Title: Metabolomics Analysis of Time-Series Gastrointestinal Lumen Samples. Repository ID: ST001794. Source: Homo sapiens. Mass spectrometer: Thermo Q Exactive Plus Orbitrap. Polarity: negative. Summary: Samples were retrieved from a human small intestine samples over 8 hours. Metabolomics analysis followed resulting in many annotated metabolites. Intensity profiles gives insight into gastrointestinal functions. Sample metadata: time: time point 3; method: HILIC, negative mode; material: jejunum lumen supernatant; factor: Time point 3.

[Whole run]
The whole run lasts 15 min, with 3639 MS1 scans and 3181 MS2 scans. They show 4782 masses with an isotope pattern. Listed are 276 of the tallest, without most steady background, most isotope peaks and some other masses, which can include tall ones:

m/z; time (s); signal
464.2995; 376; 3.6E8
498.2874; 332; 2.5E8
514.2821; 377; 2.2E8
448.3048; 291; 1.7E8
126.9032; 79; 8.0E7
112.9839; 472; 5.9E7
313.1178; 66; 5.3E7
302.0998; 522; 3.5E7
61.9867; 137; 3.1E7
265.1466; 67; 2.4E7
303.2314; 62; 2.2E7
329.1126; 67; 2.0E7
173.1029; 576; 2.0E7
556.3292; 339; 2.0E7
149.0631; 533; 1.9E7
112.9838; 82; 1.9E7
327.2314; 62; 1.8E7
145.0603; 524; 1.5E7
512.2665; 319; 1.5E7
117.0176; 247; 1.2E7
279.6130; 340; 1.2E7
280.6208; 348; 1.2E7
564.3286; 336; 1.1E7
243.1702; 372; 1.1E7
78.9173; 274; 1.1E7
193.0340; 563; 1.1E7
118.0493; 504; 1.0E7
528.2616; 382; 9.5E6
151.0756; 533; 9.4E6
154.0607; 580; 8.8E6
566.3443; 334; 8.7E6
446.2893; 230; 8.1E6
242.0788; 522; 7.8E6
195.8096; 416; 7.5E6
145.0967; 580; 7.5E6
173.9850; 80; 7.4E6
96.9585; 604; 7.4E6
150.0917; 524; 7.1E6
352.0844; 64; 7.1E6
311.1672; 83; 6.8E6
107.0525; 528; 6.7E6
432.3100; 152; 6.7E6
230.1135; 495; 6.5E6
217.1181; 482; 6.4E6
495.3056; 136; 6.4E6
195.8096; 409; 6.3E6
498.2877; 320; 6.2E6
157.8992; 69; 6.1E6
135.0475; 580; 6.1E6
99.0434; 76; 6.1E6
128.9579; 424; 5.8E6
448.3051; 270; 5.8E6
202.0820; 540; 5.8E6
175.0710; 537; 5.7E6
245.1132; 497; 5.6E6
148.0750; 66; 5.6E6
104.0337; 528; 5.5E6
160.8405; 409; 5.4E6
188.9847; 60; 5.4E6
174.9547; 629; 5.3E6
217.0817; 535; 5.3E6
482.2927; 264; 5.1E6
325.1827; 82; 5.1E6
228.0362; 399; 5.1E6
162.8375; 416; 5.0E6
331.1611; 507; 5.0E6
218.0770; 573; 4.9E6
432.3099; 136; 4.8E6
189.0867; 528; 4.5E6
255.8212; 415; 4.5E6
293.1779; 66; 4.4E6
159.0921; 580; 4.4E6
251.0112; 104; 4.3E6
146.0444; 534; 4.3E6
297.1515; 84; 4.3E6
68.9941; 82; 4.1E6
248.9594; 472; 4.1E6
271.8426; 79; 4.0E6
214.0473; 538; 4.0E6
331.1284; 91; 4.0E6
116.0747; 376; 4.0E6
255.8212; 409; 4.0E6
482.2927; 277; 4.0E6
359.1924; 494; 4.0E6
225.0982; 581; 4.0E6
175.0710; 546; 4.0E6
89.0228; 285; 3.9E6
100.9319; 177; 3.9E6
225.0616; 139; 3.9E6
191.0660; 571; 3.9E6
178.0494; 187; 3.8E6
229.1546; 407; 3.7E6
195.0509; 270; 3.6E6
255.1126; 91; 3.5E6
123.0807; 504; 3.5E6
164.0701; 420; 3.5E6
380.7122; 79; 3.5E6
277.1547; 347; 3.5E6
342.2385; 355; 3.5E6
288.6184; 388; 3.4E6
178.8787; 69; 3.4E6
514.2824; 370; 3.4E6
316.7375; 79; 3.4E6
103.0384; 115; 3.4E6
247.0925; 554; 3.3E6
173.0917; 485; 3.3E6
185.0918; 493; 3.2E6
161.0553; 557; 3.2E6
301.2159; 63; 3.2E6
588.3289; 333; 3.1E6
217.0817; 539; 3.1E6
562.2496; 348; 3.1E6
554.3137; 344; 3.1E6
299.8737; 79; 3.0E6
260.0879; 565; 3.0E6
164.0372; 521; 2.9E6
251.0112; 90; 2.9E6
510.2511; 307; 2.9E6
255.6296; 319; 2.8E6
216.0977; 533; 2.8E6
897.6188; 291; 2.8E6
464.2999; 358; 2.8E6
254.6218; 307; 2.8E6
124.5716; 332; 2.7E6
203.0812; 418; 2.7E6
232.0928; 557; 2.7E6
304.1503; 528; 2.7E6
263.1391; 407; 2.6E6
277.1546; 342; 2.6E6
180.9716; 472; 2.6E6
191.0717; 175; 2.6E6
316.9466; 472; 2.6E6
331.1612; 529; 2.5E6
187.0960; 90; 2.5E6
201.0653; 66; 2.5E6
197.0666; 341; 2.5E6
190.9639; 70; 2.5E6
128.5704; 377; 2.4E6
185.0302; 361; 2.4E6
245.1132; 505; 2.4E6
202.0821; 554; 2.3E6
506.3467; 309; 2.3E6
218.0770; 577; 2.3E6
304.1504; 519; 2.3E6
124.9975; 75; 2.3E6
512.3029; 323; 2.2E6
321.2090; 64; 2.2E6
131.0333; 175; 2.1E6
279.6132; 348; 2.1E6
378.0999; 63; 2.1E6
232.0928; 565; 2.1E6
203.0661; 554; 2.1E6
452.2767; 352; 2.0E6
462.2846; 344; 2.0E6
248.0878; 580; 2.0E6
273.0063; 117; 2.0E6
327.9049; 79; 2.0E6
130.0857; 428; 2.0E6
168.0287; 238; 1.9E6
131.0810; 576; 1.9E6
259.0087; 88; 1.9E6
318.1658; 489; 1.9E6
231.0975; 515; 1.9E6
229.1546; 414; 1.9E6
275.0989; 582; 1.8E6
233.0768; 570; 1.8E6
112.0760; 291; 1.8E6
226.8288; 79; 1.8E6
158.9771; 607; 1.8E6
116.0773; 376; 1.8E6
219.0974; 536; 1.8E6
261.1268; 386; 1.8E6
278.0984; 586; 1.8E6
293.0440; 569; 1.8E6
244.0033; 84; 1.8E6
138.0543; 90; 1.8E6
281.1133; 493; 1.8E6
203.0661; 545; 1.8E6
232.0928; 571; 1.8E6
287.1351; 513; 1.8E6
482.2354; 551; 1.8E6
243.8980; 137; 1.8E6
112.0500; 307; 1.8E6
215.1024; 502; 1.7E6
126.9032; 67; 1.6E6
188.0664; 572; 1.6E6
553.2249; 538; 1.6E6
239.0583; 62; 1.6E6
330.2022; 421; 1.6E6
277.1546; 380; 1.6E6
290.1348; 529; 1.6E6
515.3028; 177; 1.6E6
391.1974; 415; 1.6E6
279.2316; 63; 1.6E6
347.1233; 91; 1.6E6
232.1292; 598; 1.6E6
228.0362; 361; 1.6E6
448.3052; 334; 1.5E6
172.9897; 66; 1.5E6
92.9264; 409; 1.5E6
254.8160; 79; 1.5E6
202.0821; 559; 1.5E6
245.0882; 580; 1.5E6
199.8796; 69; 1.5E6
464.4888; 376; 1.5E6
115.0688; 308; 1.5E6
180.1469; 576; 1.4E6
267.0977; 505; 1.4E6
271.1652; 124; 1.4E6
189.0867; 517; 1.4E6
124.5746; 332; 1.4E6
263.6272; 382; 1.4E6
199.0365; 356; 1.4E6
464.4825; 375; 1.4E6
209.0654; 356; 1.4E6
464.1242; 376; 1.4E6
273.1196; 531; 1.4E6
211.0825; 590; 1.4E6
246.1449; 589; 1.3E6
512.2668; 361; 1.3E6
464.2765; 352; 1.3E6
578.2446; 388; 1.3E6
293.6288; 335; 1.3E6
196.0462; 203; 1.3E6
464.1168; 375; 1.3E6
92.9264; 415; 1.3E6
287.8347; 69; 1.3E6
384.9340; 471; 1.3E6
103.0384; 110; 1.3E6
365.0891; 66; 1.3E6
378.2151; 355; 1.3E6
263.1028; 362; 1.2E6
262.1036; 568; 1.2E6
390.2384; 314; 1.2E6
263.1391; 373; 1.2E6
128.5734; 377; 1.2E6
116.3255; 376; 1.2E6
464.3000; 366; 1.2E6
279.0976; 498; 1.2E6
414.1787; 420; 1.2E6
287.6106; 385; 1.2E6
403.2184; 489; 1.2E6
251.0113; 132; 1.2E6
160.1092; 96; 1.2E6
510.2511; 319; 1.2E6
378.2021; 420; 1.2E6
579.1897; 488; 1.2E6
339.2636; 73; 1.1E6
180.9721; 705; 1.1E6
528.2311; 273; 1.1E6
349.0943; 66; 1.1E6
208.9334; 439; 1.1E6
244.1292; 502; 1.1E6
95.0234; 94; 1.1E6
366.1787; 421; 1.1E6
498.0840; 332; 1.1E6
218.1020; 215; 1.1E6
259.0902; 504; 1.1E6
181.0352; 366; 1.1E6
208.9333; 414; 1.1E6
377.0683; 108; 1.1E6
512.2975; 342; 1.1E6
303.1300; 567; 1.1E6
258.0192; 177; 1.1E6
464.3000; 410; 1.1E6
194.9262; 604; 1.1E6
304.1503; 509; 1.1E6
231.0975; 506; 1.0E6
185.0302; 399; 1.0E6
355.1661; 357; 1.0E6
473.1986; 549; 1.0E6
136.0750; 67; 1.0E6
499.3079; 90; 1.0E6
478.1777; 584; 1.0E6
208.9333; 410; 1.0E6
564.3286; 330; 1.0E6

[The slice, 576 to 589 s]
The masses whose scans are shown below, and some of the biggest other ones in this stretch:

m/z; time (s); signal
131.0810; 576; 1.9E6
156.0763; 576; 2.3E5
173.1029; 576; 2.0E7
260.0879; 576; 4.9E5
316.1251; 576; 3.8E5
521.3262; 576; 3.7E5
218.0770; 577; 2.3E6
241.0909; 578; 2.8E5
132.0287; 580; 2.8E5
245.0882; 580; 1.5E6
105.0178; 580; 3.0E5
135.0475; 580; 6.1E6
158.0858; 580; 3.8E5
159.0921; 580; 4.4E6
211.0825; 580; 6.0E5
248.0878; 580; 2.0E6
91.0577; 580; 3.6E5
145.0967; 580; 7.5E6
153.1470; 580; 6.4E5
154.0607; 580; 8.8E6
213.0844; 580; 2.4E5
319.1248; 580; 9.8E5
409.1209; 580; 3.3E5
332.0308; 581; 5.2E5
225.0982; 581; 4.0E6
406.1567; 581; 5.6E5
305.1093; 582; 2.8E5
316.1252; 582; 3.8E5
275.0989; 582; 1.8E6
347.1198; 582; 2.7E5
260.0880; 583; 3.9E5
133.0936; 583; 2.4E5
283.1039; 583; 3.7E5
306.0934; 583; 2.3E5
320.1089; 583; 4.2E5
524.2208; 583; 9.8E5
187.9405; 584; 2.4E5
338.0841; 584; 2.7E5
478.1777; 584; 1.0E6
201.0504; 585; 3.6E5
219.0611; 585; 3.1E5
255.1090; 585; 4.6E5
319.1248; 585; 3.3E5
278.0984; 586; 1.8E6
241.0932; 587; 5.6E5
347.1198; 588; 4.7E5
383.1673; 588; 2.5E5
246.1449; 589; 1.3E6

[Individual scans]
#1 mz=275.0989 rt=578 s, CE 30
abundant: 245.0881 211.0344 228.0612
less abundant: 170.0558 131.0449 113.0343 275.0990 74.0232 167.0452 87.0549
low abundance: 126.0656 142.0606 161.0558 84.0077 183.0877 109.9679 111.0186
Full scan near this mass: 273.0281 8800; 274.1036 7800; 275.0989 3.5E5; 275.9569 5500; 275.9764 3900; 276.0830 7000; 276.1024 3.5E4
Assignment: Likely formula C9H16N4O6 ([M-H]-, ion C9H15N4O6-). This scan alone may not settle the call.
Chance of each structure for C9H16N4O6 [M-H]-:
  17% Ser-Gly-Asn, NC(=O)CC(NC(=O)CNC(=O)C(N)CO)C(=O)O
  7% Gly-Ser-Asn, NCC(=O)NC(CO)C(=O)NC(CC(N)=O)C(=O)O
  76% something else
Peak assignments:
  275.0990 = C9H15N4O6- (precursor)
  245.0881 = C8H13N4O5- loss of CH2O
  228.0612 = C8H10N3O5- loss of CH5NO
  211.0344 = C8H7N2O5-
  183.0877 = C7H11N4O2- loss of C2H4O4
  170.0558 = C6H8N3O3- loss of C3H7NO3
  167.0452 = C7H7N2O3- loss of C2H8N2O3
  161.0558 = C5H9N2O4- loss of C4H6N2O2
  142.0606 = C5H8N3O2- loss of C4H7NO4
  131.0449 = C4H7N2O3- loss of C5H8N2O3
  126.0656 = C5H8N3O- loss of C4H7NO5
  113.0343 = C4H5N2O2- loss of C5H10N2O4
  87.0549 = C3H7N2O- loss of C6H8N2O5
  84.0077 = C3H2NO2- loss of C6H13N3O4
  74.0232 = C2H4NO2-

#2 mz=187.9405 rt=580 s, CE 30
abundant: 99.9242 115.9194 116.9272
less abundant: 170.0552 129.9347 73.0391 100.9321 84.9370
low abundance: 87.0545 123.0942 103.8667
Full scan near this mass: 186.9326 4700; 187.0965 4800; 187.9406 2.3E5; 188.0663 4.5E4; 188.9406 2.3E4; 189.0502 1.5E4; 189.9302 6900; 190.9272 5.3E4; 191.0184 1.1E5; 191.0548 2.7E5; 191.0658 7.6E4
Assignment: Reads as metal adduct ion.

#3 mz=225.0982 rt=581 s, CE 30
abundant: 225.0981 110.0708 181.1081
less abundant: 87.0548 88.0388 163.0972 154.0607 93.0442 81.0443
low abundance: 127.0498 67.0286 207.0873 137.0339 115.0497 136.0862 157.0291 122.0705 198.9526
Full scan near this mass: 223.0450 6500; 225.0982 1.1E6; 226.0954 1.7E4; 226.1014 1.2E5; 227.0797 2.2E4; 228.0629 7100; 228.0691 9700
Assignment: Likely formula C9H14N4O3 ([M-H]-, ion C9H13N4O3-). Likely class: Carboxylic acids and derivatives.
Chance of each structure for C9H14N4O3 [M-H]-:
  42% Alanylhistidine, CC(N)C(=O)NC(Cc1cnc[nH]1)C(=O)O
  34% Carnosine, NCCC(=O)NC(Cc1cnc[nH]1)C(=O)O
  24% something else
Peak assignments:
  225.0981 = C9H13N4O3- (precursor)
  207.0873 = C9H11N4O2- loss of H2O
  181.1081 = C8H13N4O- loss of CO2
  163.0972 = C8H11N4- loss of CH2O3
  154.0607 = C6H8N3O2- loss of C3H5NO
  137.0339 = C6H5N2O2- loss of C3H8N2O
  136.0862 = C7H10N3- loss of C2H3NO3
  127.0498 = C5H7N2O2- loss of C4H6N2O
  115.0497 = C4H7N2O2- loss of C5H6N2O
  110.0708 = C5H8N3- loss of C4H5NO3
  93.0442 = C5H5N2- loss of C4H8N2O3
  88.0388 = C3H6NO2- loss of C6H7N3O
  87.0548 = C3H7N2O- loss of C6H6N2O2
  81.0443 = C4H5N2- loss of C5H8N2O3
  67.0286 = C3H3N2- loss of C6H10N2O3

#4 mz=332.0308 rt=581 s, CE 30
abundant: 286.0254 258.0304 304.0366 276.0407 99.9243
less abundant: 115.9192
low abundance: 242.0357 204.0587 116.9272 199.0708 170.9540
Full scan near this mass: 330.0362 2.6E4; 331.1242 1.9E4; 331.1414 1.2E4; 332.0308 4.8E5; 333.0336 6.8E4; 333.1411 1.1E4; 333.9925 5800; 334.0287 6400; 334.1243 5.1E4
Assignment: Tentative formulas, best first: C14H10N3O5S-, score 0.12. Mass differences fit CH2O2 to 286.0254, C2H2O3 to 258.0304.

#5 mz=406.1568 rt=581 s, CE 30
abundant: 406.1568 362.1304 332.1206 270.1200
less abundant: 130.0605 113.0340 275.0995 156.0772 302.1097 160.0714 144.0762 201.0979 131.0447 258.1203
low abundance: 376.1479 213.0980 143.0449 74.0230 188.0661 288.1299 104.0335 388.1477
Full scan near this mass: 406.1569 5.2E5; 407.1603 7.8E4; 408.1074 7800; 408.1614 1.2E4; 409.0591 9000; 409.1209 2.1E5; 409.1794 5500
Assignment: Tentative formulas, best first: C12H29N3O10P-, score 0.39.

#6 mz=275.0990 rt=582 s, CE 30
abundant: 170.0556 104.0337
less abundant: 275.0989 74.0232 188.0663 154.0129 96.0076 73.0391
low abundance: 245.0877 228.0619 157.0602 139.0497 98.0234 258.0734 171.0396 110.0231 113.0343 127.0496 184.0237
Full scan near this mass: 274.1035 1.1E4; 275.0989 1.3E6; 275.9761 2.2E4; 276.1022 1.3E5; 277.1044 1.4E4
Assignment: Ion formula C9H15N4O6-; adduct and structure open. Likely class: Polypeptides.
Peak assignments:
  275.0989 = C9H15N4O6- (precursor)
  245.0877 = C8H13N4O5- loss of CH2O
  228.0619 = C8H10N3O5- loss of CH5NO
  188.0663 = C6H10N3O4- loss of C3H5NO2
  171.0396 = C6H7N2O4- loss of C3H8N2O2
  170.0556 = C6H8N3O3- loss of C3H7NO3
  157.0602 = C6H9N2O3- loss of C3H6N2O3
  154.0129 = C6H4NO4- loss of C3H11N3O2
  139.0497 = C6H7N2O2- loss of C3H8N2O4
  104.0337 = C3H6NO3- loss of C6H9N3O3
  98.0234 = C4H4NO2- loss of C5H11N3O4
  96.0076 = C4H2NO2- loss of C5H13N3O4
  74.0232 = C2H4NO2-
  73.0391 = C2H5N2O-

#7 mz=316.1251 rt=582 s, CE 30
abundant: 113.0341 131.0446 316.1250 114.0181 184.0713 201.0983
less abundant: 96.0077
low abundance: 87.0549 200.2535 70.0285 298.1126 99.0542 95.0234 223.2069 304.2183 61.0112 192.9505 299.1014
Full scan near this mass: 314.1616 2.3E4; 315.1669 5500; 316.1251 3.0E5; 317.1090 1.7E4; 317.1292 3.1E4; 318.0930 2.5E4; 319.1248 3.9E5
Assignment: Ion formula C11H18N5O6-; adduct and structure open.
Peak assignments:
  316.1250 = C11H18N5O6- (precursor)
  298.1126 = C11H16N5O5- loss of H2O
  184.0713 = C7H10N3O3- loss of C4H8N2O3
  131.0446 = C4H7N2O3- loss of C7H11N3O3
  114.0181 = C4H4NO3-
  113.0341 = C4H5N2O2-
  96.0077 = C4H2NO2-
  95.0234 = C4H3N2O-
  87.0549 = C3H7N2O-
  70.0285 = C3H4NO-

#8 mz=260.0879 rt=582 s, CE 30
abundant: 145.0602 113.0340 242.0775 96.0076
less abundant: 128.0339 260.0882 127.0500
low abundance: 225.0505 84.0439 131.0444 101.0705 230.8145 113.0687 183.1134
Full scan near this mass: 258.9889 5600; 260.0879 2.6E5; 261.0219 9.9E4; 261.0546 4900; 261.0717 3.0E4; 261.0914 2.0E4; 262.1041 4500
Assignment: Likely formula C9H15N3O6 ([M-H]-, ion C9H14N3O6-). Likely class: Carboxylic acids and derivatives.
Chance of each structure for C9H15N3O6 [M-H]-:
  29% aspartylglutamine, NC(=O)CCC(NC(=O)C(N)CC(=O)O)C(=O)O
  13% glu-asn, NC(=O)CC(NC(=O)C(N)CCC(=O)O)C(=O)O
  58% something else
Peak assignments:
  260.0882 = C9H14N3O6- (precursor)
  242.0775 = C9H12N3O5- loss of H2O
  225.0505 = C9H9N2O5- loss of H2O + NH3
  145.0602 = C5H9N2O3- loss of C4H5NO3
  131.0444 = C4H7N2O3- loss of C5H7NO3
  128.0339 = C5H6NO3- loss of C4H8N2O3
  127.0500 = C5H7N2O2- loss of C4H7NO4
  113.0340 = C4H5N2O2- loss of C5H9NO4
  101.0705 = C4H9N2O- loss of C5H5NO5
  96.0076 = C4H2NO2- loss of C5H12N2O4
  84.0439 = C4H6NO- loss of C5H8N2O5

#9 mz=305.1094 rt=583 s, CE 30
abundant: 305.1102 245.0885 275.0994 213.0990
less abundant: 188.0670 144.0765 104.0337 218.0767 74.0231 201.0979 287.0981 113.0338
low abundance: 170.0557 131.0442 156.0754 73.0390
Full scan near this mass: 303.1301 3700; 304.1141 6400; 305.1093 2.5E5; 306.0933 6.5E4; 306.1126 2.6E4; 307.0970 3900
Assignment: Tentative formulas, best first: C8H22N2O8P-, score 0.15. Mass differences fit H2O to 287.0981, C2H4O2 to 245.0885.

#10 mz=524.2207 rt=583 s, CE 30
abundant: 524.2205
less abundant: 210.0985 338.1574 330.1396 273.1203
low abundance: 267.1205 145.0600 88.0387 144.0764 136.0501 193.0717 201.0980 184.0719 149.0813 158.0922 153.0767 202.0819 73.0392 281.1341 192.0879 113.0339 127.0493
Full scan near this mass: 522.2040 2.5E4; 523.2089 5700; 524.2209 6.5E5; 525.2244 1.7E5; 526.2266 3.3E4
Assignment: Unassigned.

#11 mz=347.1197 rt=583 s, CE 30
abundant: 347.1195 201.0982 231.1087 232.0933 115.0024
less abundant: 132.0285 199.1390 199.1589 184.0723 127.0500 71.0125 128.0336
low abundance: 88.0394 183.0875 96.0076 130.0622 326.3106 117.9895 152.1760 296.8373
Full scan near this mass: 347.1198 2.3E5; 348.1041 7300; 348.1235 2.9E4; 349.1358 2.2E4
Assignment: Best ion formula, uncertain: C12H19N4O8-.
Peak assignments:
  347.1195 = C12H19N4O8- (precursor)
  201.0982 = C7H13N4O3- loss of C5H6O5
  183.0875 = C7H11N4O2- loss of C5H8O6
  132.0285 = C4H6NO4-
  128.0336 = C5H6NO3-
  127.0500 = C5H7N2O2-
  115.0024 = C4H3O4-
  96.0076 = C4H2NO2-
  88.0394 = C3H6NO2-
  71.0125 = C3H3O2-

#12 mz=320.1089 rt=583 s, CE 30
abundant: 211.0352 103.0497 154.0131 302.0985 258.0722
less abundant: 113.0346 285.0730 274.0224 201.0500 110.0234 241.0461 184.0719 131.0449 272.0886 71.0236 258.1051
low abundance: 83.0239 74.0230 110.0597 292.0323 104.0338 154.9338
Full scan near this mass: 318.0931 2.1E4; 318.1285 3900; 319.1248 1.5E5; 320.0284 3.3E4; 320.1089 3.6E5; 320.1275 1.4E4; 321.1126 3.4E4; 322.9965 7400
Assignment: Likely formula C11H19N3O8 ([M-H]-, ion C11H18N3O8-). Likely class: Polypeptides. This scan alone may not settle the call.
Chance of each structure for C11H19N3O8 [M-H]-:
  15% Asp-Thr-Ser, CC(O)C(NC(=O)C(N)CC(=O)O)C(=O)NC(CO)C(=O)O
  10% Asp-Ser-Thr, CC(O)C(NC(=O)C(CO)NC(=O)C(N)CC(=O)O)C(=O)O
  75% something else
Peak assignments:
  302.0985 = C11H16N3O7- loss of H2O
  258.1051 = C10H16N3O5- loss of CH2O3
  211.0352 = C8H7N2O5-
  201.0500 = C7H9N2O5- loss of C4H9NO3
  154.0131 = C6H4NO4- loss of C5H14N2O4
  131.0449 = C4H7N2O3- loss of C7H11NO5
  113.0346 = C4H5N2O2-
  110.0597 = C6H8NO-
  110.0234 = C5H4NO2-
  104.0338 = C3H6NO3-
  103.0497 = C3H7N2O2-
  83.0239 = C3H3N2O-
  74.0230 = C2H4NO2-
  71.0236 = C2H3N2O-

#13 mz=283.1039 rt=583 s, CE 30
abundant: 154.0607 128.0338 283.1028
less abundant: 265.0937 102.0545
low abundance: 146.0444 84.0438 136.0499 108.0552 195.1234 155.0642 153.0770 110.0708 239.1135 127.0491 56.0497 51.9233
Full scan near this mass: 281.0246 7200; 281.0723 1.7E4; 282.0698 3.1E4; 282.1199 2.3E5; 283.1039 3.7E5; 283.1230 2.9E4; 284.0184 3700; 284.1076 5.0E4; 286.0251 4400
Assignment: Ion formula C11H15N4O5-; adduct and structure open. Likely class: Carboxylic acids and derivatives.
Peak assignments:
  283.1028 = C11H15N4O5- (precursor)
  239.1135 = C10H15N4O3- loss of CO2
  195.1234 = C9H15N4O- loss of C2O4
  154.0607 = C6H8N3O2- loss of C5H7NO3
  153.0770 = C6H9N4O- loss of C5H6O4
  146.0444 = C5H8NO4- loss of C6H7N3O
  136.0499 = C6H6N3O- loss of C5H9NO4
  128.0338 = C5H6NO3- loss of C6H9N3O2
  110.0708 = C5H8N3- loss of C6H7NO5
  108.0552 = C5H6N3- loss of C6H9NO5
  102.0545 = C4H8NO2- loss of C7H7N3O3
  84.0438 = C4H6NO- loss of C7H9N3O4

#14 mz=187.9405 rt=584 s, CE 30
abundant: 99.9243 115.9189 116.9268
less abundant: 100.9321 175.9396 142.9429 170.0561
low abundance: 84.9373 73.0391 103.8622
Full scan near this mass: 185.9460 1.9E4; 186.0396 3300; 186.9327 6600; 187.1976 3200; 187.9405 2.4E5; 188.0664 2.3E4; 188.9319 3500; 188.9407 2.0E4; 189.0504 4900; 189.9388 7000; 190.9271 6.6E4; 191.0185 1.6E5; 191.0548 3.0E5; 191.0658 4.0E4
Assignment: Reads as metal adduct ion.

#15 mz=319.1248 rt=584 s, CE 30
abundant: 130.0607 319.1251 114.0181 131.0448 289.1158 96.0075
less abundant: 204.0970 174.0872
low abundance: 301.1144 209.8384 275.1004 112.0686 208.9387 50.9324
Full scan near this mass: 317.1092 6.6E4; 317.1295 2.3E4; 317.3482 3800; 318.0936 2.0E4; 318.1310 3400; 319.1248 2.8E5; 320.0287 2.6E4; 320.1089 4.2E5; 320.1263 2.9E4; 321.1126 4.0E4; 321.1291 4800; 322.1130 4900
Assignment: Best ion formula, uncertain: C11H19N4O7-.
Chance of each structure for C11H20N4O7 [M-H]-:
  10% Thr-Ser-Asn, CC(O)C(N)C(=O)NC(CO)C(=O)NC(CC(N)=O)C(=O)O
  8% Ser-Thr-Asn, CC(O)C(NC(=O)C(N)CO)C(=O)NC(CC(N)=O)C(=O)O
  4% NC(=O)CC(NC(=O)C(CO)NC(=O)C(N)CCO)C(=O)O (in silico)
  78% something else
Peak assignments:
  319.1251 = C11H19N4O7- (precursor)
  301.1144 = C11H17N4O6- loss of H2O
  204.0970 = C7H14N3O4- loss of C4H5NO3
  174.0872 = C6H12N3O3- loss of C5H7NO4
  131.0448 = C4H7N2O3- loss of C7H12N2O4
  130.0607 = C4H8N3O2- loss of C7H11NO5
  114.0181 = C4H4NO3-
  96.0075 = C4H2NO2-

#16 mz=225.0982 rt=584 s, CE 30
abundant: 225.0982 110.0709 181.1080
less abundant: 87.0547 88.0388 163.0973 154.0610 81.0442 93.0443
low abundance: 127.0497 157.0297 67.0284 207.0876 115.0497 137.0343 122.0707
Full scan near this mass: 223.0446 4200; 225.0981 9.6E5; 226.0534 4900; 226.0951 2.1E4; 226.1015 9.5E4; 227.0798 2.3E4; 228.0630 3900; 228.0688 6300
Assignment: Likely formula C9H14N4O3 ([M-H]-, ion C9H13N4O3-). Likely class: Carboxylic acids and derivatives.
Chance of each structure for C9H14N4O3 [M-H]-:
  42% Alanylhistidine, CC(N)C(=O)NC(Cc1cnc[nH]1)C(=O)O
  34% Carnosine, NCCC(=O)NC(Cc1cnc[nH]1)C(=O)O
  24% something else
Peak assignments:
  225.0982 = C9H13N4O3- (precursor)
  207.0876 = C9H11N4O2- loss of H2O
  181.1080 = C8H13N4O- loss of CO2
  163.0973 = C8H11N4- loss of CH2O3
  154.0610 = C6H8N3O2- loss of C3H5NO
  137.0343 = C6H5N2O2- loss of C3H8N2O
  127.0497 = C5H7N2O2- loss of C4H6N2O
  122.0707 = C6H8N3- loss of C3H5NO3
  115.0497 = C4H7N2O2- loss of C5H6N2O
  110.0709 = C5H8N3- loss of C4H5NO3
  93.0443 = C5H5N2- loss of C4H8N2O3
  88.0388 = C3H6NO2- loss of C6H7N3O
  87.0547 = C3H7N2O- loss of C6H6N2O2
  81.0442 = C4H5N2- loss of C5H8N2O3
  67.0284 = C3H3N2- loss of C6H10N2O3

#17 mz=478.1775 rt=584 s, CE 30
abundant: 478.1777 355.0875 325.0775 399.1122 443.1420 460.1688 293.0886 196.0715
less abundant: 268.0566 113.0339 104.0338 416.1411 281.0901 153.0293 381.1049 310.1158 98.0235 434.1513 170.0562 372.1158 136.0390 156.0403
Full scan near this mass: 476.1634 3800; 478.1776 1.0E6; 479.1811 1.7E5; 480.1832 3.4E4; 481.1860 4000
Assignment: No annotation.

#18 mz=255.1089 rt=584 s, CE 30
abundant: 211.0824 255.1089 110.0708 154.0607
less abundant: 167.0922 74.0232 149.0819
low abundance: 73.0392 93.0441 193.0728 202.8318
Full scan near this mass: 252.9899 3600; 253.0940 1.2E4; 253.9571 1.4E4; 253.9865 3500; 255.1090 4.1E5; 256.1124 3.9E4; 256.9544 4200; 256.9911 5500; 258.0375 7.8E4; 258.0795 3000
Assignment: [M-H]- of C10H16N4O4; a weak lead is Thr-His, CC(O)C(N)C(=O)NC(Cc1cnc[nH]1)C(=O)O or something close to it. Likely class: Carboxylic acids and derivatives.
Peak assignments:
  255.1089 = C10H15N4O4- (precursor)
  211.0824 = C8H11N4O3- loss of C2H4O
  167.0922 = C7H11N4O- loss of C3H4O3
  154.0607 = C6H8N3O2- loss of C4H7NO2
  149.0819 = C7H9N4- loss of C3H6O4
  110.0708 = C5H8N3- loss of C5H7NO4
  74.0232 = C2H4NO2- loss of C8H11N3O2
  73.0392 = C2H5N2O- loss of C8H10N2O3

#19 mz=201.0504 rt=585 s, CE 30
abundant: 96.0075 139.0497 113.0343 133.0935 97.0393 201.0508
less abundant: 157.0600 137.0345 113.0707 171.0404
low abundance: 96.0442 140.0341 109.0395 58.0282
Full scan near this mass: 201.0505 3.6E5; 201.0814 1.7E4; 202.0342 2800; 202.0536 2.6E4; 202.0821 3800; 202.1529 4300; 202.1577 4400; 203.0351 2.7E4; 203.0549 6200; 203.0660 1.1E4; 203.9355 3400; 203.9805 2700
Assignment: Elutes with scan 12, whose fragments include this mass, so it may be a piece formed before the scan. Without that clue: Best ion formula, uncertain: C7H9N2O5-.
Peak assignments:
  201.0508 = C7H9N2O5- (precursor)
  171.0404 = C6H7N2O4- loss of CH2O
  157.0600 = C6H9N2O3- loss of CO2
  140.0341 = C6H6NO3- loss of CH3NO2
  139.0497 = C6H7N2O2- loss of CH2O3
  137.0345 = C6H5N2O2- loss of CH2O2 + H2O
  113.0707 = C5H9N2O- loss of C2O4
  113.0343 = C4H5N2O2- loss of C3H4O3
  109.0395 = C5H5N2O- loss of C2H4O4
  97.0393 = C4H5N2O- loss of C3H4O4
  96.0442 = C5H6NO- loss of C2H3NO4
  96.0075 = C4H2NO2- loss of C3H7NO3
  58.0282 = C2H4NO- loss of C5H5NO4

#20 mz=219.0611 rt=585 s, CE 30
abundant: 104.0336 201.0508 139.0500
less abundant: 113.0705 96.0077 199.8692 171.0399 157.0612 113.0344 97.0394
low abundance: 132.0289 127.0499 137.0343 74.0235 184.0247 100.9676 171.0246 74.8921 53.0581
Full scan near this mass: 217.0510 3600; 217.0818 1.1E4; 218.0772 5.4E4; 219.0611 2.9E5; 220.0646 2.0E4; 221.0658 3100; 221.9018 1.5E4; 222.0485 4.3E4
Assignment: Likely formula C7H12N2O6 ([M-H]-, ion C7H11N2O6-).
Chance of each structure for C7H12N2O6 [M-H]-:
  28% Asp-Ser, NC(CC(=O)O)C(=O)NC(CO)C(=O)O
  4% beta-Aspartylserine, NC(CC(=O)NC(CO)C(=O)O)C(=O)O
  68% something else
Peak assignments:
  201.0508 = C7H9N2O5- loss of H2O
  171.0399 = C6H7N2O4- loss of CH4O2
  157.0612 = C6H9N2O3- loss of CH2O3
  139.0500 = C6H7N2O2- loss of CH4O4
  137.0343 = C6H5N2O2-
  132.0289 = C4H6NO4- loss of C3H5NO2
  127.0499 = C5H7N2O2- loss of C2H4O4
  113.0705 = C5H9N2O- loss of C2H2O5
  113.0344 = C4H5N2O2- loss of C3H6O4
  104.0336 = C3H6NO3- loss of C4H5NO3
  97.0394 = C4H5N2O- loss of C3H6O5
  96.0077 = C4H2NO2- loss of C3H9NO4
  74.0235 = C2H4NO2- loss of C5H7NO4

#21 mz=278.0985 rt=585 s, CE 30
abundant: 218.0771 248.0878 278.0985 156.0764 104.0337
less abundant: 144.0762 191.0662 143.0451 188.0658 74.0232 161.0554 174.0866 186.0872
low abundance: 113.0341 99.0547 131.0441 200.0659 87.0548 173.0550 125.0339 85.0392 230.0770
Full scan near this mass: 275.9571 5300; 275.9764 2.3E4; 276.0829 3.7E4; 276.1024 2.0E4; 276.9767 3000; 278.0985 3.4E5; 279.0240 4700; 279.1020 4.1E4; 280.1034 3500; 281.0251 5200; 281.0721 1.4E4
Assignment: Ion formula C9H16N3O7-; adduct and structure open. Likely class: Carboxylic acids and derivatives. This ion alone may not settle the call.
Peak assignments:
  278.0985 = C9H16N3O7- (precursor)
  248.0878 = C8H14N3O6- loss of CH2O
  200.0659 = C7H10N3O4- loss of C2H6O3
  191.0662 = C6H11N2O5- loss of C3H5NO2
  188.0658 = C6H10N3O4- loss of C3H6O3
  186.0872 = C7H12N3O3- loss of C2H4O4
  174.0866 = C6H12N3O3- loss of C3H4O4
  161.0554 = C5H9N2O4- loss of C4H7NO3
  156.0764 = C6H10N3O2- loss of C3H6O5
  144.0762 = C5H10N3O2- loss of C4H6O5
  143.0451 = C5H7N2O3- loss of C4H9NO4
  131.0441 = C4H7N2O3- loss of C5H9NO4
  113.0341 = C4H5N2O2- loss of C5H11NO5
  104.0337 = C3H6NO3- loss of C6H10N2O4
  99.0547 = C4H7N2O- loss of C5H9NO6
  74.0232 = C2H4NO2-

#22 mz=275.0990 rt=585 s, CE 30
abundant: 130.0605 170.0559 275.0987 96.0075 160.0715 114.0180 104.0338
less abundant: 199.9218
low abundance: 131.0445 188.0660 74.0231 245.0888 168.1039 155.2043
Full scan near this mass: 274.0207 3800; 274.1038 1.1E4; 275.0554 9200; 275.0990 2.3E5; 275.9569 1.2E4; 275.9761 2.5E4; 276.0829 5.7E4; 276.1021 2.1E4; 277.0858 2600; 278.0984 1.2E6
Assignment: Ion formula C9H15N4O6-; adduct and structure open.
Peak assignments:
  275.0987 = C9H15N4O6- (precursor)
  188.0660 = C6H10N3O4- loss of C3H5NO2
  170.0559 = C6H8N3O3- loss of C3H7NO3
  160.0715 = C5H10N3O3- loss of C4H5NO3
  131.0445 = C4H7N2O3- loss of C5H8N2O3
  130.0605 = C4H8N3O2- loss of C5H7NO4
  114.0180 = C4H4NO3- loss of C5H11N3O3
  104.0338 = C3H6NO3- loss of C6H9N3O3
  96.0075 = C4H2NO2- loss of C5H13N3O4
  74.0231 = C2H4NO2-

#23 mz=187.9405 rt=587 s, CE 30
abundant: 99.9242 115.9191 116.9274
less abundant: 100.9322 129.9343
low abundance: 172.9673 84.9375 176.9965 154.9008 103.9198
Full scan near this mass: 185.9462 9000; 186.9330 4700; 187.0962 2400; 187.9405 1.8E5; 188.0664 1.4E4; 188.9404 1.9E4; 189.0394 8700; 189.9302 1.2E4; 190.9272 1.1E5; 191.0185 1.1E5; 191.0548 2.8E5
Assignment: Reads as inorganic or metal-containing ion.

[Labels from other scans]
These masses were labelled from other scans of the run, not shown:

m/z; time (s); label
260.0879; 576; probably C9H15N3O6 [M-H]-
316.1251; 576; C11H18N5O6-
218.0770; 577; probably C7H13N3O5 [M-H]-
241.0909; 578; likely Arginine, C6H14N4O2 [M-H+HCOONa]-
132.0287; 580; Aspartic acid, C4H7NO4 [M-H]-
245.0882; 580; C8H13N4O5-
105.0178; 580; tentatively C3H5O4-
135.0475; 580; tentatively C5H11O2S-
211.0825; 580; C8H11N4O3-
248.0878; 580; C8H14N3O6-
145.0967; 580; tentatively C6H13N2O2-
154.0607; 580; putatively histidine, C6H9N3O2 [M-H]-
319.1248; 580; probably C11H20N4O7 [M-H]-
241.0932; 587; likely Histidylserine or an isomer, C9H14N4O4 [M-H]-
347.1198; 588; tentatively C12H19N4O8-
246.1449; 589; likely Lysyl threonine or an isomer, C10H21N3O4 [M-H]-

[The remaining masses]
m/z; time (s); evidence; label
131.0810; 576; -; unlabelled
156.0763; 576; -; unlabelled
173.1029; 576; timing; probably [M-H]- of the molecule that gives 241.0909 (likely Arginine)
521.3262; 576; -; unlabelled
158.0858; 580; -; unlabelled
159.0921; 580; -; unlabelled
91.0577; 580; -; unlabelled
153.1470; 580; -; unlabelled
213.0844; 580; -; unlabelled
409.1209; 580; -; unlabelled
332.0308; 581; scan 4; unlabelled
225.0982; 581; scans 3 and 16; probably C9H14N4O3 [M-H]-
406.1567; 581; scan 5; unlabelled
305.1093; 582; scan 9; unlabelled
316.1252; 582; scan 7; C11H18N5O6-
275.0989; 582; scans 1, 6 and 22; probably C9H16N4O6 [M-H]-
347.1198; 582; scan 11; tentatively C12H19N4O8-
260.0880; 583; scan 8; probably C9H15N3O6 [M-H]-
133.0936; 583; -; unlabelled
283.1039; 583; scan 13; C11H15N4O5-
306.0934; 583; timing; probably [M+HCOO]- of the molecule that gives 260.0880 (C9H15N3O6)
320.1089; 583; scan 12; probably C11H19N3O8 [M-H]-
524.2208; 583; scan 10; unlabelled
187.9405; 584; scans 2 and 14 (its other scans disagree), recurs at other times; probably a metal adduct ion (perhaps background, or a peak's tail)
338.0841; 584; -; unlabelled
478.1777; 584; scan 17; unlabelled
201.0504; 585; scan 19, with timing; C7H9N2O5-, probably an in-source fragment of the molecule that gives 320.1089 (C11H19N3O8)
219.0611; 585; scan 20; probably C7H12N2O6 [M-H]-
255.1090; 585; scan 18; tentatively Thr-His or an isomer, C10H16N4O4 [M-H]-
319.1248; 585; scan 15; tentatively C11H19N4O7-
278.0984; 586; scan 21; probably C9H16N3O7-
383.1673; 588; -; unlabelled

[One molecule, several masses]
- At 578 s, 2 masses probably come from one molecule, likely Arginine (C6H14N4O2): 241.0909 [M-H+HCOONa]- and 173.1029 [M-H]-.
- At 583 s, 2 masses probably come from one molecule, C9H15N3O6: 260.0880 [M-H]- and 306.0934 [M+HCOO]-.
- At 583 s, 2 masses probably come from one molecule, C11H19N3O8: 320.1089 [M-H]- and 201.0504 fragment.